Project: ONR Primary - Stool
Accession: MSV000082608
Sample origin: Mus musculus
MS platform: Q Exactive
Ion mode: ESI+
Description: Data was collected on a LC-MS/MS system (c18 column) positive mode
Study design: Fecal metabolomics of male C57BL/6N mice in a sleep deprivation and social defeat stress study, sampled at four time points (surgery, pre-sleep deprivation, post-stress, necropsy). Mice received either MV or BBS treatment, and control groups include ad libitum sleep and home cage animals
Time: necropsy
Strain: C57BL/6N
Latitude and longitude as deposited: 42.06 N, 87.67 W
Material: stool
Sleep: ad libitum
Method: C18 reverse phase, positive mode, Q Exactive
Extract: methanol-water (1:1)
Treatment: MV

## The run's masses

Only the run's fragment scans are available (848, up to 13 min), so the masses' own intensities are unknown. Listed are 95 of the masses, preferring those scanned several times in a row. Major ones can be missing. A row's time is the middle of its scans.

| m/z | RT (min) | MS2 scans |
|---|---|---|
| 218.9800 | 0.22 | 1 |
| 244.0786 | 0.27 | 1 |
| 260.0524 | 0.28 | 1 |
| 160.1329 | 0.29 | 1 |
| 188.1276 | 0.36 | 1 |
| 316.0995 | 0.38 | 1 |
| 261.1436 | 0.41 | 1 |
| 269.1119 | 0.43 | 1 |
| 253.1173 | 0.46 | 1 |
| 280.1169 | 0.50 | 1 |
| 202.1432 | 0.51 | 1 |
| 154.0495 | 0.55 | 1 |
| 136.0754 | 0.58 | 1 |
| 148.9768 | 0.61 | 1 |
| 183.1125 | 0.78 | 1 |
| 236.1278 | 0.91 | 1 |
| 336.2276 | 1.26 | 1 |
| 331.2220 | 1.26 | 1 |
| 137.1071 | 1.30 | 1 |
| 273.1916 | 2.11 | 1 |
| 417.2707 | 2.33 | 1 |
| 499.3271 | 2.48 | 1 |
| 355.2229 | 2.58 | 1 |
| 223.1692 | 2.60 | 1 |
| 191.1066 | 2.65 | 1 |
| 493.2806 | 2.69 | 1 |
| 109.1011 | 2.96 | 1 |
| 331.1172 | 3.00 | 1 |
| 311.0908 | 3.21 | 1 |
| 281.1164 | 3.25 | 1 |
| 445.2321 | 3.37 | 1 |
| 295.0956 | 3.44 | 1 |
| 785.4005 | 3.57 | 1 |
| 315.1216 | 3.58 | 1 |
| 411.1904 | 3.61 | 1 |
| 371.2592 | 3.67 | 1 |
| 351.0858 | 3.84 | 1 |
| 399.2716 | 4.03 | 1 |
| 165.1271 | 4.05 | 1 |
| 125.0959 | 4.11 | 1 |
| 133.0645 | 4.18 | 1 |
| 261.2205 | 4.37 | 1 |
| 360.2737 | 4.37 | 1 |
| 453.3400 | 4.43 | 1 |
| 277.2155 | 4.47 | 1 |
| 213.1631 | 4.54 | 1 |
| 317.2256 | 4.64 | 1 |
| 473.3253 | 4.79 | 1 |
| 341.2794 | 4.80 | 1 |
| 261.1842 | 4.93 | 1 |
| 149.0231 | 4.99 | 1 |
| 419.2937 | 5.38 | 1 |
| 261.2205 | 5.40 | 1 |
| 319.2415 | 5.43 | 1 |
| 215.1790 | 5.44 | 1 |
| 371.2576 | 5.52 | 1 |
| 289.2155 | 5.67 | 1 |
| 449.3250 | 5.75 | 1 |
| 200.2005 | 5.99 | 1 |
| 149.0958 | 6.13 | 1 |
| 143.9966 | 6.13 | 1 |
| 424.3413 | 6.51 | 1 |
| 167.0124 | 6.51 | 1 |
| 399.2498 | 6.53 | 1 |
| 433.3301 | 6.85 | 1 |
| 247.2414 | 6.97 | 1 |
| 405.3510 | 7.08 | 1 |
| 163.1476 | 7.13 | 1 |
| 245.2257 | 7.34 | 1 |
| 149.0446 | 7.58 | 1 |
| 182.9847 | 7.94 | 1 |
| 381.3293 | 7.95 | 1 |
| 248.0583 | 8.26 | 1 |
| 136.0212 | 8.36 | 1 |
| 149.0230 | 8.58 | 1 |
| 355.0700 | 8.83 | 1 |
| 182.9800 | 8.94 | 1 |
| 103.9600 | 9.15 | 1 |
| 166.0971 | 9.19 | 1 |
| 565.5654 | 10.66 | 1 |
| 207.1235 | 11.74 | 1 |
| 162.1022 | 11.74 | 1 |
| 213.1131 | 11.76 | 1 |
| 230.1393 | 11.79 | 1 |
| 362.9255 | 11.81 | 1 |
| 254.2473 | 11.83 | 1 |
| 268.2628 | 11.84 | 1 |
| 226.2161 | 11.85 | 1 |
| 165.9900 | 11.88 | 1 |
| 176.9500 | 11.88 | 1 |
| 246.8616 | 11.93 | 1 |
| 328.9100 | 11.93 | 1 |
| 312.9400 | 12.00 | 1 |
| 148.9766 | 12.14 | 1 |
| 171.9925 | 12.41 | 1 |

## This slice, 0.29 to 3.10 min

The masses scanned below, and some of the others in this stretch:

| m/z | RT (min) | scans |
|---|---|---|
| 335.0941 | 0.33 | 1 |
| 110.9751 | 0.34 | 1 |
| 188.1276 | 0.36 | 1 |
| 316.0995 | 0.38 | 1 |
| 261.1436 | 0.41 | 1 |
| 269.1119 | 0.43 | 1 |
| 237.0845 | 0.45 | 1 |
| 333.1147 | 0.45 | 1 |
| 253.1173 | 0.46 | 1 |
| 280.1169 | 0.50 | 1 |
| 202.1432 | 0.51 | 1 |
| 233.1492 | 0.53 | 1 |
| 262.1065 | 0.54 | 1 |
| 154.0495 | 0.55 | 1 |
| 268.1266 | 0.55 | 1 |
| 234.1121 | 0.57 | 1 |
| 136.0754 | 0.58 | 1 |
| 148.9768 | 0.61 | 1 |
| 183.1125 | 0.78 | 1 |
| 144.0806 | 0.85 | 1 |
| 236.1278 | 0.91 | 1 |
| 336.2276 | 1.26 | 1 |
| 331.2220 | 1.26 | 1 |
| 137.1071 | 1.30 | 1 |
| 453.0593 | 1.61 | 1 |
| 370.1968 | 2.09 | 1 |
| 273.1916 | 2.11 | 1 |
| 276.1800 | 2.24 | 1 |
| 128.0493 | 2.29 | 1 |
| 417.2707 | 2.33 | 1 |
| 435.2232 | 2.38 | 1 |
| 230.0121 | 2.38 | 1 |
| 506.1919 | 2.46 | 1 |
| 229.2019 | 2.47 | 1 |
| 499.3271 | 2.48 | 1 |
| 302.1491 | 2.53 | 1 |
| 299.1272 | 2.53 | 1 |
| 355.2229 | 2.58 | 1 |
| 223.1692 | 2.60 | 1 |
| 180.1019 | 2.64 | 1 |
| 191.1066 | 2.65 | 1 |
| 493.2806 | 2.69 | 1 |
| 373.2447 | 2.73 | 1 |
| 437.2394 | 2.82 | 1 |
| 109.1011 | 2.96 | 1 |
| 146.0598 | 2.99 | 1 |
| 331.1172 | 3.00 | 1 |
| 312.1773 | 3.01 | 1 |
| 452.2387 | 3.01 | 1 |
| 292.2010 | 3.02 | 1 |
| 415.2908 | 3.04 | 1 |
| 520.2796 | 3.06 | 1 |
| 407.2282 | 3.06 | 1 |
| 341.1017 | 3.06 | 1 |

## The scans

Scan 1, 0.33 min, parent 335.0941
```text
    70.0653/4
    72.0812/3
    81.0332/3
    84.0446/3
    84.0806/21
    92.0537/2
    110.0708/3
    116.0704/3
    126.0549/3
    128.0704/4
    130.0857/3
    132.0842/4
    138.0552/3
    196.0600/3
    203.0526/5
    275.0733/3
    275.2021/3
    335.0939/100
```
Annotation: Precursor loses C2H4O2 to 275.0733, C5H8O4 to 203.0526. Fragments with one fitting formula: 128.0704 C6H10NO2+, 126.0549 C6H8NO2+, 116.0704 C5H10NO2+, 110.0708 C5H8N3+, 84.0806 C5H10N+, 84.0446 C4H6NO+, 72.0812 C4H10N+, 70.0653 C4H8N+. Often a marker: 84.0806 (lysine or pipecolate immonium), 70.0653 (proline immonium); isomers are possible.

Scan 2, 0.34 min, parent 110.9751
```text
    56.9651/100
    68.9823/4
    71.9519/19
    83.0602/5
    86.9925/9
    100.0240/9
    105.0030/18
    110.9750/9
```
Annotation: Reads as calcium adduct ion (CaC3H3O2+).

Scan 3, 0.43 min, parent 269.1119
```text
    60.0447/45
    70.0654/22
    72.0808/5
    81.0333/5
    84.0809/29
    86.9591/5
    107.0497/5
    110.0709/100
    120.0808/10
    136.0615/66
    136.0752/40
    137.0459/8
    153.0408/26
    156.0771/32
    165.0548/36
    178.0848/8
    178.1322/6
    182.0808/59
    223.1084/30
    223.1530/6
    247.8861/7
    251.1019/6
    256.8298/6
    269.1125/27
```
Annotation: Tentatively Ser-Tyr, NC(CO)C(=O)NC(Cc1ccc(O)cc1)C(=O)O or a related isomer (C12H16N2O5, [M+H]+). Class: Carboxylic acids and derivatives.
Fragment ions:
  269.1125 precursor
  251.1019 C12H15N2O4+
  223.1084 C11H15N2O3+
  182.0808 C9H12NO3+
  165.0548 C9H9O3+
  136.0752 C8H10NO+
  120.0808 C8H10N+
  107.0497 C7H7O+
  84.0809 C5H10N+
  81.0333 C5H5O+
  72.0808 C4H10N+
  70.0654 C4H8N+
  60.0447 C2H6NO+

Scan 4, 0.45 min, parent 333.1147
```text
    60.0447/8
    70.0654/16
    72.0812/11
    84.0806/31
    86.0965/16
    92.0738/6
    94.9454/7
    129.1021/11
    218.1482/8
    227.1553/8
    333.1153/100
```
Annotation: Fragments with one fitting formula: 129.1021 C6H13N2O+, 86.0965 C5H12N+, 84.0806 C5H10N+, 72.0812 C4H10N+, 70.0654 C4H8N+, 60.0447 C2H6NO+. Often a marker: 86.0965 (leucine or isoleucine immonium), 84.0806 (lysine or pipecolate immonium), 70.0654 (proline immonium); isomers are possible.

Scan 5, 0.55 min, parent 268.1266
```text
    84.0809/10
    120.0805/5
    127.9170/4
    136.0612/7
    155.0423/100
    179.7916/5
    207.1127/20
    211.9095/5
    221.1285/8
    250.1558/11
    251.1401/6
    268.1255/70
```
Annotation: Ion C10H19N3NaO4+, likely [M+Na]+ of C10H19N3O4; structure open. Class: Carboxylic acids and derivatives.
Possible structures for C10H19N3O4 [M+Na]+ (probability):
  Ile-Asn, CCC(C)C(N)C(=O)NC(CC(N)=O)C(=O)O, p=0.09
  leucylasparagine, CC(C)CC(N)C(=O)NC(CC(N)=O)C(=O)O, p=0.05
  other, p=0.86
Fragment ions:
  268.1255 precursor
  155.0423 C4H8N2NaO3+
  136.0612 C4H10NO4+
  120.0805 C8H10N+
  84.0809 C5H10N+

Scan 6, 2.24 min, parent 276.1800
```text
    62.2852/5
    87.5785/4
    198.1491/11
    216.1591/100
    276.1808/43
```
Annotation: Ion C13H26NO5+, likely [M+H]+ of C13H25NO5; structure open.
Fragment ions:
  276.1808 precursor
  216.1591 C11H22NO3+
  198.1491 C11H20NO2+

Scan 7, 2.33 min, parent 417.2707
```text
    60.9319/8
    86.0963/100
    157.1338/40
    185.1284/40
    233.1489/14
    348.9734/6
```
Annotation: Ion C19H37N4O6+, likely [M+H]+ of C19H36N4O6; structure open. Class: Polypeptides.
Fragment ions:
  233.1489 C10H21N2O4+
  185.1284 C9H17N2O2+
  157.1338 C8H17N2O+
  86.0963 C5H12N+

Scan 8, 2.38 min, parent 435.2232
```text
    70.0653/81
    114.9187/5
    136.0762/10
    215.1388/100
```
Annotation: Ion C21H31N4O6+, likely [M+H]+ of C21H30N4O6; structure open. Class: Polypeptides.
Possible structures for C21H30N4O6 [M+H]+ (probability):
  CC(C)C(NC(=O)C1CCCN1C(=O)C(Cc1ccc(O)cc1)NC(=O)CN)C(=O)O (in silico), p=0.21
  other, p=0.79
Fragment ions:
  215.1388 C10H19N2O3+
  136.0762 C8H10NO+
  70.0653 C4H8N+

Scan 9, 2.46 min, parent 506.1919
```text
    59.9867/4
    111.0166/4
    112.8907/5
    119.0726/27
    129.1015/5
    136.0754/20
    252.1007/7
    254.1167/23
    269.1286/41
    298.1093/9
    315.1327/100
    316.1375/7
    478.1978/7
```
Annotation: Ion C27H28N3O7+, likely [M+H]+ of C27H27N3O7; structure open. Class: Carboxylic acids and derivatives.
Fragment ions:
  478.1978 C26H28N3O6+
  315.1327 C17H19N2O4+
  269.1286 C16H17N2O2+
  254.1167 C16H16NO2+
  252.1007 C16H14NO2+
  136.0754 C8H10NO+
  129.1015 C6H13N2O+
  119.0726 C8H9N+•

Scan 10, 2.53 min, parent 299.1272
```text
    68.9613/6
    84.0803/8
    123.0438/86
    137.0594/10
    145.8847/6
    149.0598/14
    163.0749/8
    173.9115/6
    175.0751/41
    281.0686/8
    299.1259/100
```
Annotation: Composition C18H19O4+; not identified further.
Fragment ions:
  299.1259 precursor
  175.0751 C11H11O2+
  163.0749 C10H11O2+
  149.0598 C9H9O2+
  137.0594 C8H9O2+
  123.0438 C7H7O2+

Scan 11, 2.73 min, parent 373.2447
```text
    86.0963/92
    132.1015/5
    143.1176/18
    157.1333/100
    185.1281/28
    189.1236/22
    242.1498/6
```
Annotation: Ion C17H33N4O5+, likely [M+H]+ of C17H32N4O5; structure open. Class: Polypeptides.
Fragment ions:
  242.1498 C11H20N3O3+
  189.1236 C8H17N2O3+
  185.1281 C9H17N2O2+
  157.1333 C8H17N2O+
  143.1176 C7H15N2O+
  132.1015 C6H14NO2+
  86.0963 C5H12N+

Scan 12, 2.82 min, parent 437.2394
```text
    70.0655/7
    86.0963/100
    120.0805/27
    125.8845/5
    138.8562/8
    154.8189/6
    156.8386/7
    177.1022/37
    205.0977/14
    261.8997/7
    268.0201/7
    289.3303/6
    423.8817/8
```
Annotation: Ion C21H33N4O6+, likely [M+H]+ of C21H32N4O6; structure open. Class: Polypeptides.
Fragment ions:
  205.0977 C11H13N2O2+
  177.1022 C10H13N2O+
  120.0805 C8H10N+
  86.0963 C5H12N+
  70.0655 C4H8N+

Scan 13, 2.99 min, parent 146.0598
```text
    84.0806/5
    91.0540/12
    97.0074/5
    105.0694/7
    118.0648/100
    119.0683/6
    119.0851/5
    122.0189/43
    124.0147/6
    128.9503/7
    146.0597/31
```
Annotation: Composition C9H8NO+; not identified further. Class: Indoles and derivatives.
Fragment ions:
  146.0597 precursor
  118.0648 C8H8N+
  91.0540 C7H7+

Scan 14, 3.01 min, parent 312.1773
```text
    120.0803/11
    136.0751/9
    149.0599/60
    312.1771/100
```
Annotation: Composition C14H27NNaO5+; not identified further. This ion alone may not settle the call.
Fragment ions:
  312.1771 precursor
  149.0599 C9H9O2+
  136.0751 C8H10NO+
  120.0803 C8H10N+

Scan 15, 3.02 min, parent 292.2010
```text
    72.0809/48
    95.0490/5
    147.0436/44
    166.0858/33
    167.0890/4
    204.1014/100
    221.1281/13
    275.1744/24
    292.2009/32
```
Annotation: Composition C16H26N3O2+; not identified further.
Possible structures for C16H25N3O2 [M+H]+ (probability):
  NCCCCNCCCNC(=O)C=Cc1ccc(O)cc1 (in silico), p=0.13
  p-Coumaroyl spermidine, NCCCNCCCCNC(=O)C=Cc1ccc(O)cc1, p=0.07
  other, p=0.80
Fragment ions:
  292.2009 precursor
  275.1744 C16H23N2O2+
  221.1281 C12H17N2O2+
  204.1014 C12H14NO2+
  166.0858 C9H12NO2+
  147.0436 C9H7O2+
  95.0490 C6H7O+
  72.0809 C4H10N+

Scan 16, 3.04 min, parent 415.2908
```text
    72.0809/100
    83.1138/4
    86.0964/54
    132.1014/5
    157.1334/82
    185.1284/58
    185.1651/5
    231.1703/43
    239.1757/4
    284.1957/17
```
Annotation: Ion C20H39N4O5+, likely [M+H]+ of C20H38N4O5; structure open. Class: Polypeptides.
Possible structures for C20H38N4O5 [M+H]+ (probability):
  CCC(C)C(NC(=O)C(NC(=O)C(NC(=O)C(C)N)C(C)CC)C(C)C)C(=O)O (in silico), p=0.07
  CCC(C)C(NC(=O)C(C)N)C(=O)NC(C(=O)NC(CC(C)C)C(=O)O)C(C)C (in silico), p=0.03
  other, p=0.90
Fragment ions:
  284.1957 C14H26N3O3+
  239.1757 C13H23N2O2+
  231.1703 C11H23N2O3+
  185.1651 C10H21N2O+
  185.1284 C9H17N2O2+
  157.1334 C8H17N2O+
  132.1014 C6H14NO2+
  86.0964 C5H12N+
  72.0809 C4H10N+

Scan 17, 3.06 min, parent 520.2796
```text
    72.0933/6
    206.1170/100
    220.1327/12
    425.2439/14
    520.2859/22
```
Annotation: Ion formula probably C30H38N3O5+.
Fragment ions:
  520.2859 precursor
  425.2439 C25H33N2O4+
  220.1327 C13H18NO2+
  206.1170 C12H16NO2+

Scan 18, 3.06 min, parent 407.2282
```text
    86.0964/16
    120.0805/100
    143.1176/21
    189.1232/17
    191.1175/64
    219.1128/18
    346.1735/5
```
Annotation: Ion C20H31N4O5+, likely [M+H]+ of C20H30N4O5; structure open. Class: Polypeptides.
Possible structures for C20H30N4O5 [M+H]+ (probability):
  CCC(C)C(NC(=O)CNC(=O)C(Cc1ccccc1)NC(=O)C(C)N)C(=O)O (in silico), p=0.10
  CC(C)CC(NC(=O)CNC(=O)C(Cc1ccccc1)NC(=O)C(C)N)C(=O)O (in silico), p=0.03
  other, p=0.87
Fragment ions:
  219.1128 C12H15N2O2+
  191.1175 C11H15N2O+
  189.1232 C8H17N2O3+
  143.1176 C7H15N2O+
  120.0805 C8H10N+
  86.0964 C5H12N+

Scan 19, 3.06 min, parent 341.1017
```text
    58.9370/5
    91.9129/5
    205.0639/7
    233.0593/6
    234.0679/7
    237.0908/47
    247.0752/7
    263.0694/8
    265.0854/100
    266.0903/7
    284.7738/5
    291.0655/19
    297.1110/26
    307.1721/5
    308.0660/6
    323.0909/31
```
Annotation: Ion C19H17O6+, likely [M+H]+ of C19H16O6; structure open.
Fragment ions:
  323.0909 C19H15O5+
  297.1110 C18H17O4+
  291.0655 C18H11O4+
  265.0854 C17H13O3+
  263.0694 C17H11O3+
  247.0752 C17H11O2+
  237.0908 C16H13O2+
  233.0593 C16H9O2+
  205.0639 C15H9O+

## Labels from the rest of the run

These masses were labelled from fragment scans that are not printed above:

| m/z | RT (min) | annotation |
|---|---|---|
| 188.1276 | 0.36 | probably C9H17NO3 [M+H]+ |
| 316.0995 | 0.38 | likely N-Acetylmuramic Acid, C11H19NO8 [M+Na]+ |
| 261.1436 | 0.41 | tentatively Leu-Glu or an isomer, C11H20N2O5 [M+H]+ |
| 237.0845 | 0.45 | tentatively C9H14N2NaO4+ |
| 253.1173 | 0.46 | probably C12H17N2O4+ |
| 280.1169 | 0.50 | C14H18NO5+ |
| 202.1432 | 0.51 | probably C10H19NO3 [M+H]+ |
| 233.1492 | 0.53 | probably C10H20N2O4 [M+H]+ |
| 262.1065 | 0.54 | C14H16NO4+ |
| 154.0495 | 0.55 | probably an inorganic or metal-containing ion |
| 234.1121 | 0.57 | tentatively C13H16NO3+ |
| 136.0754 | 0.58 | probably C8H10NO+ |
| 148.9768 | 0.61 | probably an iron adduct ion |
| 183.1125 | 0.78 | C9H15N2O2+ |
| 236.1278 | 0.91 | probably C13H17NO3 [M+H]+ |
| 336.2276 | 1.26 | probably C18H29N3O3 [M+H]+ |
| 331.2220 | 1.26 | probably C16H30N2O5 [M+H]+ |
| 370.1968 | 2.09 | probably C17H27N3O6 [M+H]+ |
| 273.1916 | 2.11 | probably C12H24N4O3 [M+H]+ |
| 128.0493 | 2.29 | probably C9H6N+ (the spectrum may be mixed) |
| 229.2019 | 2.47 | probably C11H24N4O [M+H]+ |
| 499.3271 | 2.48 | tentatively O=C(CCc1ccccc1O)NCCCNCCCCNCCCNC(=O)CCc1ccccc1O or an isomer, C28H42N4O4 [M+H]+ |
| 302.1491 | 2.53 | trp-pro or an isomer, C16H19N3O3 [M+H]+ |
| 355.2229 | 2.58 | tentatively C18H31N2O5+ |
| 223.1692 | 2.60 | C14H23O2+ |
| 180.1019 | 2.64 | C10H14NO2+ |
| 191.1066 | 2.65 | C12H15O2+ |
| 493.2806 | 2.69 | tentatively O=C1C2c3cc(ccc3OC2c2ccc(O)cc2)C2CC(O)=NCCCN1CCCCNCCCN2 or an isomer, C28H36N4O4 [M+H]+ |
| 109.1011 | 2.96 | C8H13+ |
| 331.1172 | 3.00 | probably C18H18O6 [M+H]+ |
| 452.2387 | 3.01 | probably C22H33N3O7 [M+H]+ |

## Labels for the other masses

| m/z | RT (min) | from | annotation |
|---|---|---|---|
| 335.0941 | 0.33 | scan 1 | unknown |
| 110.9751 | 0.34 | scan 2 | probably a calcium adduct ion |
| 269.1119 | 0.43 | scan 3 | tentatively Ser-Tyr or an isomer, C12H16N2O5 [M+H]+ |
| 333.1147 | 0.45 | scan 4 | unknown |
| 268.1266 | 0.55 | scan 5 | probably C10H19N3O4 [M+Na]+ |
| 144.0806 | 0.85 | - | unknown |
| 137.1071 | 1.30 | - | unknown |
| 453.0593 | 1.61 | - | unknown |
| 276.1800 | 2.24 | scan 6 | probably C13H25NO5 [M+H]+ |
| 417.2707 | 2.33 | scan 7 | probably C19H36N4O6 [M+H]+ |
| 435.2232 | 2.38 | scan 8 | probably C21H30N4O6 [M+H]+ |
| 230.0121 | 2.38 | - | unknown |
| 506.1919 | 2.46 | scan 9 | probably C27H27N3O7 [M+H]+ |
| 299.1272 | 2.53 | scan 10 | C18H19O4+ |
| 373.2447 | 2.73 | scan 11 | probably C17H32N4O5 [M+H]+ |
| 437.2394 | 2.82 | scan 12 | probably C21H32N4O6 [M+H]+ |
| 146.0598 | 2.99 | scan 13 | C9H8NO+ |
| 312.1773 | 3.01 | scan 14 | probably C14H27NNaO5+ |
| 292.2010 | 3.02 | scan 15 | C16H26N3O2+ |
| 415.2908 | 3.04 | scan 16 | probably C20H38N4O5 [M+H]+ |
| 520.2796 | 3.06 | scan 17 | tentatively C30H38N3O5+ |
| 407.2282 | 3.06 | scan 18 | probably C20H30N4O5 [M+H]+ |
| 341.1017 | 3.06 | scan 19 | probably C19H16O6 [M+H]+ |